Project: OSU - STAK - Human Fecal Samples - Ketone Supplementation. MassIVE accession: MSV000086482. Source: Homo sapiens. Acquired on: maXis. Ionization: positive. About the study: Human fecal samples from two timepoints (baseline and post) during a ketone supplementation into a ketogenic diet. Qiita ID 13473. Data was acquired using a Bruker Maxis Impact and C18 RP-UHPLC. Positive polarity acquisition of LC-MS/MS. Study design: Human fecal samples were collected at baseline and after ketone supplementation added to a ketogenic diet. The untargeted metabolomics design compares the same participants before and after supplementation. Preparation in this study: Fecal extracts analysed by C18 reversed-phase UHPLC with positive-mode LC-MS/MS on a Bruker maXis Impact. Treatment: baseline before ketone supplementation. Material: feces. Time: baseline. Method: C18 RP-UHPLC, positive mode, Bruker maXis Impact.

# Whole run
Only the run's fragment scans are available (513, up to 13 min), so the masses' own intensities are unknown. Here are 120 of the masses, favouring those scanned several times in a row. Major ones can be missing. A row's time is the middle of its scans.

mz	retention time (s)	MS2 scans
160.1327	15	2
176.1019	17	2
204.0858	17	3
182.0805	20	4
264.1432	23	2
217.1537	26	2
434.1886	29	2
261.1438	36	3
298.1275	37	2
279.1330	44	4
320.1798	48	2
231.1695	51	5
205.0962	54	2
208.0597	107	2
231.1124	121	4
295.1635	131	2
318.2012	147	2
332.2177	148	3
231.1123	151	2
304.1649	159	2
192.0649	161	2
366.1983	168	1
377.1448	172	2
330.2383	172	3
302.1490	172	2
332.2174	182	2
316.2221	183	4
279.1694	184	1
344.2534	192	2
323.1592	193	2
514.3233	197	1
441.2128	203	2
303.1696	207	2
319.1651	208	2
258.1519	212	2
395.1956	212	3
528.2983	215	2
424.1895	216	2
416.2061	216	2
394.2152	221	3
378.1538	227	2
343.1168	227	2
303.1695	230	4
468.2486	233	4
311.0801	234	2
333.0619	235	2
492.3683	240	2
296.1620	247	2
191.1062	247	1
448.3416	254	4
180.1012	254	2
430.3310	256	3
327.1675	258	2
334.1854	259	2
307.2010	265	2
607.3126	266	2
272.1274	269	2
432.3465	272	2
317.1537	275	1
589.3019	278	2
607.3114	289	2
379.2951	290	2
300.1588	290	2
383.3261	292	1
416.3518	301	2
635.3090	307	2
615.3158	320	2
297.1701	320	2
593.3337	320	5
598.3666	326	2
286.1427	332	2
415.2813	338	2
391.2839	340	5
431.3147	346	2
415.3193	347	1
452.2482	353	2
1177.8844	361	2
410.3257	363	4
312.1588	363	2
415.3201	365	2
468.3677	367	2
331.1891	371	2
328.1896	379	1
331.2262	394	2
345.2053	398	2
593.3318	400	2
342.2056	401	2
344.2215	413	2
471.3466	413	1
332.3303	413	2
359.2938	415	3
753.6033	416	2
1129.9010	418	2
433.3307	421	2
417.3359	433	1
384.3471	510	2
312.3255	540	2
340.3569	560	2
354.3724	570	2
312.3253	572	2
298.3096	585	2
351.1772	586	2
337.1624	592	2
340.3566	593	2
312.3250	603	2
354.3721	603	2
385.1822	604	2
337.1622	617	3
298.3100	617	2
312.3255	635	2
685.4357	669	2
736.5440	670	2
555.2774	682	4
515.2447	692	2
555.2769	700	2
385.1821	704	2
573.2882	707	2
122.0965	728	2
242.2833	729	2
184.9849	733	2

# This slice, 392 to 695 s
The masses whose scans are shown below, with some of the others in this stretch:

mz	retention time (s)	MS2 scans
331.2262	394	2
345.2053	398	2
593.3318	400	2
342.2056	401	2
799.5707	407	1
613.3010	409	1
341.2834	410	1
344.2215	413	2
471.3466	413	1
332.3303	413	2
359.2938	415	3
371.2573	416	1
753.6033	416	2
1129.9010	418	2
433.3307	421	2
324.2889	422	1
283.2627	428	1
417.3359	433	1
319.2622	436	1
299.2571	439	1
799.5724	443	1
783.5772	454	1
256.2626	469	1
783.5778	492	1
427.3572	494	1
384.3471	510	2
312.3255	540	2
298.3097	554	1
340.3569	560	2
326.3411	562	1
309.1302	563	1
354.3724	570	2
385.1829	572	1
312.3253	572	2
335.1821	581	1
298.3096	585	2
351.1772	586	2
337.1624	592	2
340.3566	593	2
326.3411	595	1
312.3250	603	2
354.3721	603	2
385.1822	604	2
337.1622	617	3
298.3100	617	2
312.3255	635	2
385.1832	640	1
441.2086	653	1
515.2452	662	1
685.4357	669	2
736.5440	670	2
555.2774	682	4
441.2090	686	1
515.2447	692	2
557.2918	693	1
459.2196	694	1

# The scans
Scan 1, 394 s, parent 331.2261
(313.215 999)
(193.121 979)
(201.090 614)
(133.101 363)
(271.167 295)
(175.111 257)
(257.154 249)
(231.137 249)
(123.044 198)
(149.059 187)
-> [M+H]+ of C21H30O3; a weak lead is 11-Hydroxy-THC, CCCCCc1cc(O)c2c(c1)OC(C)(C)C1CCC(CO)=CC21 or something close to it. Estimated probability 0.68.
Peak assignments: 313.215: C21H29O2+ (H2O lost) | 257.154: C17H21O2+ (C4H10O lost) | 231.137: C15H19O2+ | 193.121: C12H17O2+ | 175.111: C12H15O+ | 149.059: C9H9O2+ | 133.101: C10H13+ | 123.044: C7H7O2+
Possible structures for C21H30O3 [M+H]+ (probability): 11-Hydroxy-THC, CCCCCc1cc(O)c2c(c1)OC(C)(C)C1CCC(CO)=CC21: 0.37 | 7-Hydroxycannabidiol, C=C(C)C1CCC(CO)=CC1c1c(O)cc(CCCCC)cc1O: 0.18 | 8-Hydroxy-delta-9-THC, CCCCCc1cc(O)c2c(c1)OC(C)(C)C1CC(O)C(C)=CC21: 0.11 | 6beta-hydroxycannabidiol, C=C(C)C1CC(O)C(C)=CC1c1c(O)cc(CCCCC)cc1O: 0.09 | CCCCCc1cc(O)c2c(c1)OC(C)(C)C1CC=C(C)C(O)C21: 0.04 | none of these: 0.21

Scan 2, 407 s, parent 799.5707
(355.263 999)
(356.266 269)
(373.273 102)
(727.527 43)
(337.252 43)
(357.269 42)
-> [M+H]+ of C48H78O9; a weak lead is CC(CCC(=O)OC1CCC2(C)C(C1)CC(O)C1C2CC(O)C2(C)C(C(C)CCC(=O)O)CCC12)C1CCC2C3C(O)CC4CC(O)CCC4(C)C3CC(O)C12C or something close to it. Estimated probability 0.51.
Peak assignments: 727.527: C48H71O5+ | 373.273: C24H37O3+ | 355.263: C24H35O2+ | 337.252: C24H33O+
Possible structures for C48H78O9 [M+H]+ (probability): CC(CCC(=O)OC1CCC2(C)C(C1)CC(O)C1C2CC(O)C2(C)C(C(C)CCC(=O)O)CCC12)C1CCC2C3C(O)CC4CC(O)CCC4(C)C3CC(O)C12C: 0.22 | CC(CCC(=O)OC(=O)CCC(C)C1CCC2C3C(O)CC4CC(O)CCC4(C)C3CC(O)C12C)C1CCC2C3C(O)CC4CC(O)CCC4(C)C3CC(O)C12C: 0.22 | none of these: 0.56

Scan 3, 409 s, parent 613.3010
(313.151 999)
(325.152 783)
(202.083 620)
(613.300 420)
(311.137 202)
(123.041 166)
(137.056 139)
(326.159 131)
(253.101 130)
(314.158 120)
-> Tentative composition C35H41N4O6+. Estimated probability 0.52. Class: Tetrapyrroles and derivatives.
Peak assignments: 613.300: C35H41N4O6+ precursor | 326.159: C16H24NO6+ | 311.137: C15H21NO6+• | 253.101: C20H13+ | 202.083: C7H12N3O4+ | 137.056: C3H9N2O4+
Possible structures for C35H40N4O6 [M+H]+ (probability): C=CC1=C(C)C(=Cc2[nH]c(Cc3[nH]c(C=C4NC(=O)C(C)=C4C=C)c(C)c3CCC(=O)OC)c(CCC(=O)OC)c2C)NC1=O: 0.15 | none of these: 0.85

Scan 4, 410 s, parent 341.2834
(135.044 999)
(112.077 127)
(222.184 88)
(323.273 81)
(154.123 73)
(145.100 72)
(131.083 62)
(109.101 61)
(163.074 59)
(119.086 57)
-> Composition C24H37O+; not identified further. This scan alone may not settle the call. Some main peaks are unassigned, so the spectrum may be mixed.

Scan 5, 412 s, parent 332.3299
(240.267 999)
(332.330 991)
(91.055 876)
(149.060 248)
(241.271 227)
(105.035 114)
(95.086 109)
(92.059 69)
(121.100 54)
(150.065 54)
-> [M]+ of C23H42N; a weak lead is Benzyl-dimethyl-tetradecylammonium, CCCCCCCCCCCCCC[N+](C)(C)Cc1ccccc1 or something close to it. The call may need more than this one scan. Estimated probability 0.58.
Peak assignments: 332.330: C23H42N+ precursor | 240.267: C16H34N+ (C7H8 lost) | 91.055: C7H7+

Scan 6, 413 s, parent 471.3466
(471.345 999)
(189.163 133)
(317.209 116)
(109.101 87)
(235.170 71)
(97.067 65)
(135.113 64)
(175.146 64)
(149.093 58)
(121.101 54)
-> Ion C30H47O4+, likely [M+H]+ of C30H46O4; structure open.

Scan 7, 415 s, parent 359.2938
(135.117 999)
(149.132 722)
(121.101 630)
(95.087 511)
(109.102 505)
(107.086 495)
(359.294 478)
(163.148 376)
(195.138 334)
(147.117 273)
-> Tentatively Lithocholic acid, CC(CCC(=O)O)C1CCC2C3CCC4CC(O)CCC4(C)C3CCC12C (C24H40O3, [M+H-H2O]+). Estimated probability 0.60. Class: Steroids and steroid derivatives.
Peak assignments: 359.294: C24H39O2+ precursor | 195.138: C12H19O2+ | 163.148: C12H19+ | 149.132: C11H17+ | 147.117: C11H15+ | 135.117: C10H15+ | 121.101: C9H13+ | 109.102: C8H13+ | 107.086: C8H11+
Possible structures for C24H40O3 [M+H-H2O]+ (probability): Lithocholic acid, CC(CCC(=O)O)C1CCC2C3CCC4CC(O)CCC4(C)C3CCC12C: 0.60 | CC(CCC(=O)O)C1CCC2C3CCC4CCCC(O)C4(C)C3CCC12C: 0.04 | 7alpha-Hydroxy-5beta-cholan-24-oic Acid, CC(CCC(=O)O)C1CCC2C3C(O)CC4CCCCC4(C)C3CCC12C: 0.03 | none of these: 0.33

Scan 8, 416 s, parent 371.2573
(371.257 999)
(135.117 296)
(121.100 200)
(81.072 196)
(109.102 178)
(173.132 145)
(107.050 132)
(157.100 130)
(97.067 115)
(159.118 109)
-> Composition C24H35O3+; not identified further.

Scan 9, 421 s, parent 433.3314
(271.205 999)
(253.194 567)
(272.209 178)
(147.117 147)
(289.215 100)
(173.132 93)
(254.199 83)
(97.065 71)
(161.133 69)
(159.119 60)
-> [M+H]+ of C27H44O4; a weak lead is Gitogenin, CC1CCC2(OC1)OC1CC3C4CCC5CC(O)C(O)CC5(C)C4CCC3(C)C1C2C or something close to it. Estimated probability 0.51.
Peak assignments: 289.215: C19H29O2+ | 271.205: C19H27O+ | 173.132: C13H17+ | 161.133: C12H17+ | 147.117: C11H15+ | 97.065: C6H9O+
Possible structures for C27H44O4 [M+H]+ (probability): Gitogenin, CC1CCC2(OC1)OC1CC3C4CCC5CC(O)C(O)CC5(C)C4CCC3(C)C1C2C: 0.39 | Rockogenin, CC1CCC2(OC1)OC1CC3C4CCC5CC(O)CCC5(C)C4CC(O)C3(C)C1C2C: 0.07 | Chlorogenin, CC1CCC2(OC1)OC1CC3C4CC(O)C5CC(O)CCC5(C)C4CCC3(C)C1C2C: 0.05 | 5beta-spirostan-1beta,3alpha-diol, CC1CCC2(OC1)OC1CC3C4CCC5CC(O)CC(O)C5(C)C4CCC3(C)C1C2C: 0.04 | none of these: 0.45

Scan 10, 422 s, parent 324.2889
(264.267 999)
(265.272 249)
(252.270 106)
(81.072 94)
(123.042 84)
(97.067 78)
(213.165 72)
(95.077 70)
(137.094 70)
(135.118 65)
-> Tentatively the lipid Cer 20:1;O2 (C20H39NO3, [M+H-H2O]+). This scan alone may not settle the call. Estimated probability 0.69.
Peak assignments: 264.267: C18H34N+ (C2H4O2 lost)

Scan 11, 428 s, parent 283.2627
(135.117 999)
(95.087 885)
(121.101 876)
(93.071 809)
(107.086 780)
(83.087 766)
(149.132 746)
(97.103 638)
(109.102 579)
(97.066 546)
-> Composition C18H35O2+; not identified further. This scan alone may not settle the call.

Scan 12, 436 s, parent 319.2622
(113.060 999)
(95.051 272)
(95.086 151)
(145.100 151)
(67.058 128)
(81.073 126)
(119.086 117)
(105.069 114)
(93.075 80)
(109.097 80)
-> Tentative composition C21H35O2+. The call may need more than this one scan. Estimated probability 0.66.
Peak assignments: 119.086: C9H11+ | 113.060: C6H9O2+ | 105.069: C8H9+ | 95.086: C7H11+

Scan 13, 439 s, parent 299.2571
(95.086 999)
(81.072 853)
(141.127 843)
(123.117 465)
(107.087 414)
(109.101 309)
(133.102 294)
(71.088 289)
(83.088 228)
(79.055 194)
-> Small ions: 141.127 C9H17O+, 123.117 C9H15+, 109.101 C8H13+, 95.086 C7H11+.

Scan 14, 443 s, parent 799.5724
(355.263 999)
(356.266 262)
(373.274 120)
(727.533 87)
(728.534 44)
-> [M+H]+ of C48H78O9; a weak lead is CC(CCC(=O)OC1CCC2(C)C(C1)CC(O)C1C2CC(O)C2(C)C(C(C)CCC(=O)O)CCC12)C1CCC2C3C(O)CC4CC(O)CCC4(C)C3CC(O)C12C or something close to it. Estimated probability 0.51.
Peak assignments: 373.274: C24H37O3+ | 355.263: C24H35O2+
Possible structures for C48H78O9 [M+H]+ (probability): CC(CCC(=O)OC1CCC2(C)C(C1)CC(O)C1C2CC(O)C2(C)C(C(C)CCC(=O)O)CCC12)C1CCC2C3C(O)CC4CC(O)CCC4(C)C3CC(O)C12C: 0.22 | CC(CCC(=O)OC(=O)CCC(C)C1CCC2C3C(O)CC4CC(O)CCC4(C)C3CC(O)C12C)C1CCC2C3C(O)CC4CC(O)CCC4(C)C3CC(O)C12C: 0.22 | none of these: 0.56

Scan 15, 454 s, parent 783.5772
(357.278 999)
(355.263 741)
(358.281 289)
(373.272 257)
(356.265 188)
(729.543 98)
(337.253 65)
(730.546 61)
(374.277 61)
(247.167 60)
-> Tentative composition C48H79O8+. Estimated probability 0.63.
Peak assignments: 729.543: C48H73O5+ (3 H2O lost) | 373.272: C24H37O3+ | 357.278: C24H37O2+ | 355.263: C24H35O2+ | 337.253: C24H33O+
Possible structures for C48H78O8 [M+H]+ (probability): CC(CCC(=O)O)C1CCC2C3C(O)CC4CC(OC(=O)CCC(C)C5CCC6C7C(O)CC8CC(O)CCC8(C)C7CC(O)C56C)CCC4(C)C3CCC12C: 0.25 | CC(CCC(=O)OC(=O)CCC(C)C1CCC2C3C(O)CC4CC(O)CCC4(C)C3CC(O)C12C)C1CCC2C3C(O)CC4CC(O)CCC4(C)C3CCC12C: 0.16 | CC(CCC(=O)OC1CCC2(C)C(C1)CC(O)C1C2CC(O)C2(C)C(C(C)CCC(=O)O)CCC12)C1CCC2C3C(O)CC4CC(O)CCC4(C)C3CCC12C: 0.12 | CC(CCC(=O)OC1CCC2(C)C(C1)CC(O)C1C2CC(O)C2(C)C(C(C)CCC(=O)O)CCC12)C1CCC2C3CCC4CC(O)CCC4(C)C3CC(O)C12C: 0.05 | none of these: 0.42

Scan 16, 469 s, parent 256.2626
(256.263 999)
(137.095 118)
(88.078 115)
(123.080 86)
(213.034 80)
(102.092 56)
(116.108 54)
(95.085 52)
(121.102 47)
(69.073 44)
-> Ion C16H34NO+, likely [M+H]+ of C16H33NO; structure open.

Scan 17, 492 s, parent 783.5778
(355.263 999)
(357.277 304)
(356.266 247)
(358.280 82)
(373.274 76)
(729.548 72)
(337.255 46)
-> Tentative composition C48H79O8+. Estimated probability 0.63.
Peak assignments: 373.274: C24H37O3+ | 357.277: C24H37O2+ | 355.263: C24H35O2+
Possible structures for C48H78O8 [M+H]+ (probability): CC(CCC(=O)O)C1CCC2C3C(O)CC4CC(OC(=O)CCC(C)C5CCC6C7C(O)CC8CC(O)CCC8(C)C7CC(O)C56C)CCC4(C)C3CCC12C: 0.25 | CC(CCC(=O)OC(=O)CCC(C)C1CCC2C3C(O)CC4CC(O)CCC4(C)C3CC(O)C12C)C1CCC2C3C(O)CC4CC(O)CCC4(C)C3CCC12C: 0.16 | CC(CCC(=O)OC1CCC2(C)C(C1)CC(O)C1C2CC(O)C2(C)C(C(C)CCC(=O)O)CCC12)C1CCC2C3C(O)CC4CC(O)CCC4(C)C3CCC12C: 0.12 | CC(CCC(=O)OC1CCC2(C)C(C1)CC(O)C1C2CC(O)C2(C)C(C(C)CCC(=O)O)CCC12)C1CCC2C3CCC4CC(O)CCC4(C)C3CC(O)C12C: 0.05 | none of these: 0.42

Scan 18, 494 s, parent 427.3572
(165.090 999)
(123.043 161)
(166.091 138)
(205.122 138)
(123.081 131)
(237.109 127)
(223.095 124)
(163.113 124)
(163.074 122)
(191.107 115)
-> Tentative composition C29H47O2+. Estimated probability 0.56.
Peak assignments: 205.122: C13H17O2+ | 191.107: C12H15O2+ | 165.090: C10H13O2+ | 163.113: C11H15O+ | 163.074: C10H11O2+ | 123.081: C8H11O+

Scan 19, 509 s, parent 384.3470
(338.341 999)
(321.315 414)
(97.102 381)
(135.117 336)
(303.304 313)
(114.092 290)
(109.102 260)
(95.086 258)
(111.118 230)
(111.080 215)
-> Ion C23H46NO3+, likely [M+H]+ of C23H45NO3; structure open. Estimated probability 0.84.
Peak assignments: 338.341: C22H44NO+ (CH2O2 lost) | 321.315: C22H41O+ (CH5NO2 lost) | 303.304: C22H39+ | 135.117: C10H15+ | 114.092: C6H12NO+ | 111.080: C7H11O+ | 109.102: C8H13+ | 97.102: C7H13+ | 95.086: C7H11+

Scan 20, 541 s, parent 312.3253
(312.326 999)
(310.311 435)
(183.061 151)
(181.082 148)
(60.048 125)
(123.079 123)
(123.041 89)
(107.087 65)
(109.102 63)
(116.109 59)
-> Tentative composition C20H42NO+. This scan alone may not settle the call.

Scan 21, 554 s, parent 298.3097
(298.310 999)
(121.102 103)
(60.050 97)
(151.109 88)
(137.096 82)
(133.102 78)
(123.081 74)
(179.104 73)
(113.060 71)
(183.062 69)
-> Ion C19H40NO+, likely [M+H]+ of C19H39NO; structure open.

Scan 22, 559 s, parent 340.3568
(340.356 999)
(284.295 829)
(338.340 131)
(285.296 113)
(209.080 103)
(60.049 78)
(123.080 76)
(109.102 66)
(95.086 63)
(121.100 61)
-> Ion C22H46NO+, likely [M+H]+ of C22H45NO; structure open. Estimated probability 0.79.
Peak assignments: 340.356: C22H46NO+ precursor | 284.295: C18H38NO+ (C4H8 lost) | 109.102: C8H13+ | 95.086: C7H11+

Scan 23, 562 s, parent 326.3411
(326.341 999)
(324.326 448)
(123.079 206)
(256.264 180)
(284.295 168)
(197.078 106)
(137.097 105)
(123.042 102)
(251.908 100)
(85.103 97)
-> Tentative composition C21H44NO+.

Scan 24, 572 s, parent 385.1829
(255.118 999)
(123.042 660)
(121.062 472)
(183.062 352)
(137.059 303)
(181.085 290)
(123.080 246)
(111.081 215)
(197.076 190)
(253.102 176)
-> Small ions: 111.081 C7H11O+.

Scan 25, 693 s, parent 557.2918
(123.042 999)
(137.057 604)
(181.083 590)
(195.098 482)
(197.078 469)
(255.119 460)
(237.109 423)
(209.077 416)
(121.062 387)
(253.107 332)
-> Tentative formulas, best first: C26H46NaO11+, score 0.20.

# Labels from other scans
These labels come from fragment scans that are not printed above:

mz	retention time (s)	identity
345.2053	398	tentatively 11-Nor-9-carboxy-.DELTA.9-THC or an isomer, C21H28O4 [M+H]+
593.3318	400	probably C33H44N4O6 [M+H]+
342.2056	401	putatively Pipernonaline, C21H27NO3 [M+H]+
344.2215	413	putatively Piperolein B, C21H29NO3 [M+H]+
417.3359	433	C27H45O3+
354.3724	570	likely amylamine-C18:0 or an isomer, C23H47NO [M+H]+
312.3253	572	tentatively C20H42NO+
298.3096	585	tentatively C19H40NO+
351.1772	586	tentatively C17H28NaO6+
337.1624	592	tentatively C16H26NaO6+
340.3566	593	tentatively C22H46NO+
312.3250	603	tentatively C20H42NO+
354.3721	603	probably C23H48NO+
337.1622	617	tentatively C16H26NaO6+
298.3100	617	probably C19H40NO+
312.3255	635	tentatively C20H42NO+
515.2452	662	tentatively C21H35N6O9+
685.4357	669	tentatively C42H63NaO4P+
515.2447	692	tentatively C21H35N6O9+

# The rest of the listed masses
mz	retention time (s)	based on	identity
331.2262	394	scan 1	tentatively 11-Hydroxy-THC or an isomer, C21H30O3 [M+H]+
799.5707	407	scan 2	tentatively CC(CCC(=O)OC1CCC2(C)C(C1)CC(O)C1C2CC(O)C2(C)C(C(C)CCC(=O)O)CCC12)C1CCC2C3C(O)CC4CC(O)CCC4(C)C3CC(O)C12C or an isomer, C48H78O9 [M+H]+
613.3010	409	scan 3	tentatively C35H41N4O6+
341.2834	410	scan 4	probably C24H37O+ (the spectrum may be mixed)
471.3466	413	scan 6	probably C30H46O4 [M+H]+
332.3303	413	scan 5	tentatively Benzyl-dimethyl-tetradecylammonium or an isomer, C23H42N [M]+, usually a lab contaminant
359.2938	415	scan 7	tentatively Lithocholic acid, C24H40O3 [M+H-H2O]+
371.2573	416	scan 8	probably C24H35O3+
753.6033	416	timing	probably [2M+H]+ of the molecule that gives 359.2938 (tentatively Lithocholic acid)
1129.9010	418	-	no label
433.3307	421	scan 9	tentatively Gitogenin or an isomer, C27H44O4 [M+H]+
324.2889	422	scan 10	tentatively Cer 20:1;O2, C20H39NO3 [M+H-H2O]+
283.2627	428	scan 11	probably C18H35O2+
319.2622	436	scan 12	tentatively C21H35O2+
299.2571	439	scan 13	no label
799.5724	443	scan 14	tentatively CC(CCC(=O)OC1CCC2(C)C(C1)CC(O)C1C2CC(O)C2(C)C(C(C)CCC(=O)O)CCC12)C1CCC2C3C(O)CC4CC(O)CCC4(C)C3CC(O)C12C or an isomer, C48H78O9 [M+H]+
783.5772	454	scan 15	tentatively C48H79O8+
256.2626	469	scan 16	probably C16H33NO [M+H]+
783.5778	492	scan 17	tentatively C48H79O8+
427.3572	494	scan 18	tentatively C29H47O2+
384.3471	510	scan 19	probably C23H45NO3 [M+H]+
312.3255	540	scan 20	tentatively C20H42NO+
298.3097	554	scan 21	probably C19H39NO [M+H]+
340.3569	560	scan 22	probably C22H45NO [M+H]+
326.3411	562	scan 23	tentatively C21H44NO+
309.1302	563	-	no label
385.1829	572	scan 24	no label
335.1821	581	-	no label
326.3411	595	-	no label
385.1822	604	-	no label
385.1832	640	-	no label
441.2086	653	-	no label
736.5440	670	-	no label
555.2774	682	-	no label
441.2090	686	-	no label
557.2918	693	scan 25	no label
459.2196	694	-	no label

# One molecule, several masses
- At 415 s, 2 masses probably come from one molecule, tentatively Lithocholic acid (C24H40O3): 359.2938 [M+H-H2O]+ and 753.6033 [2M+H]+.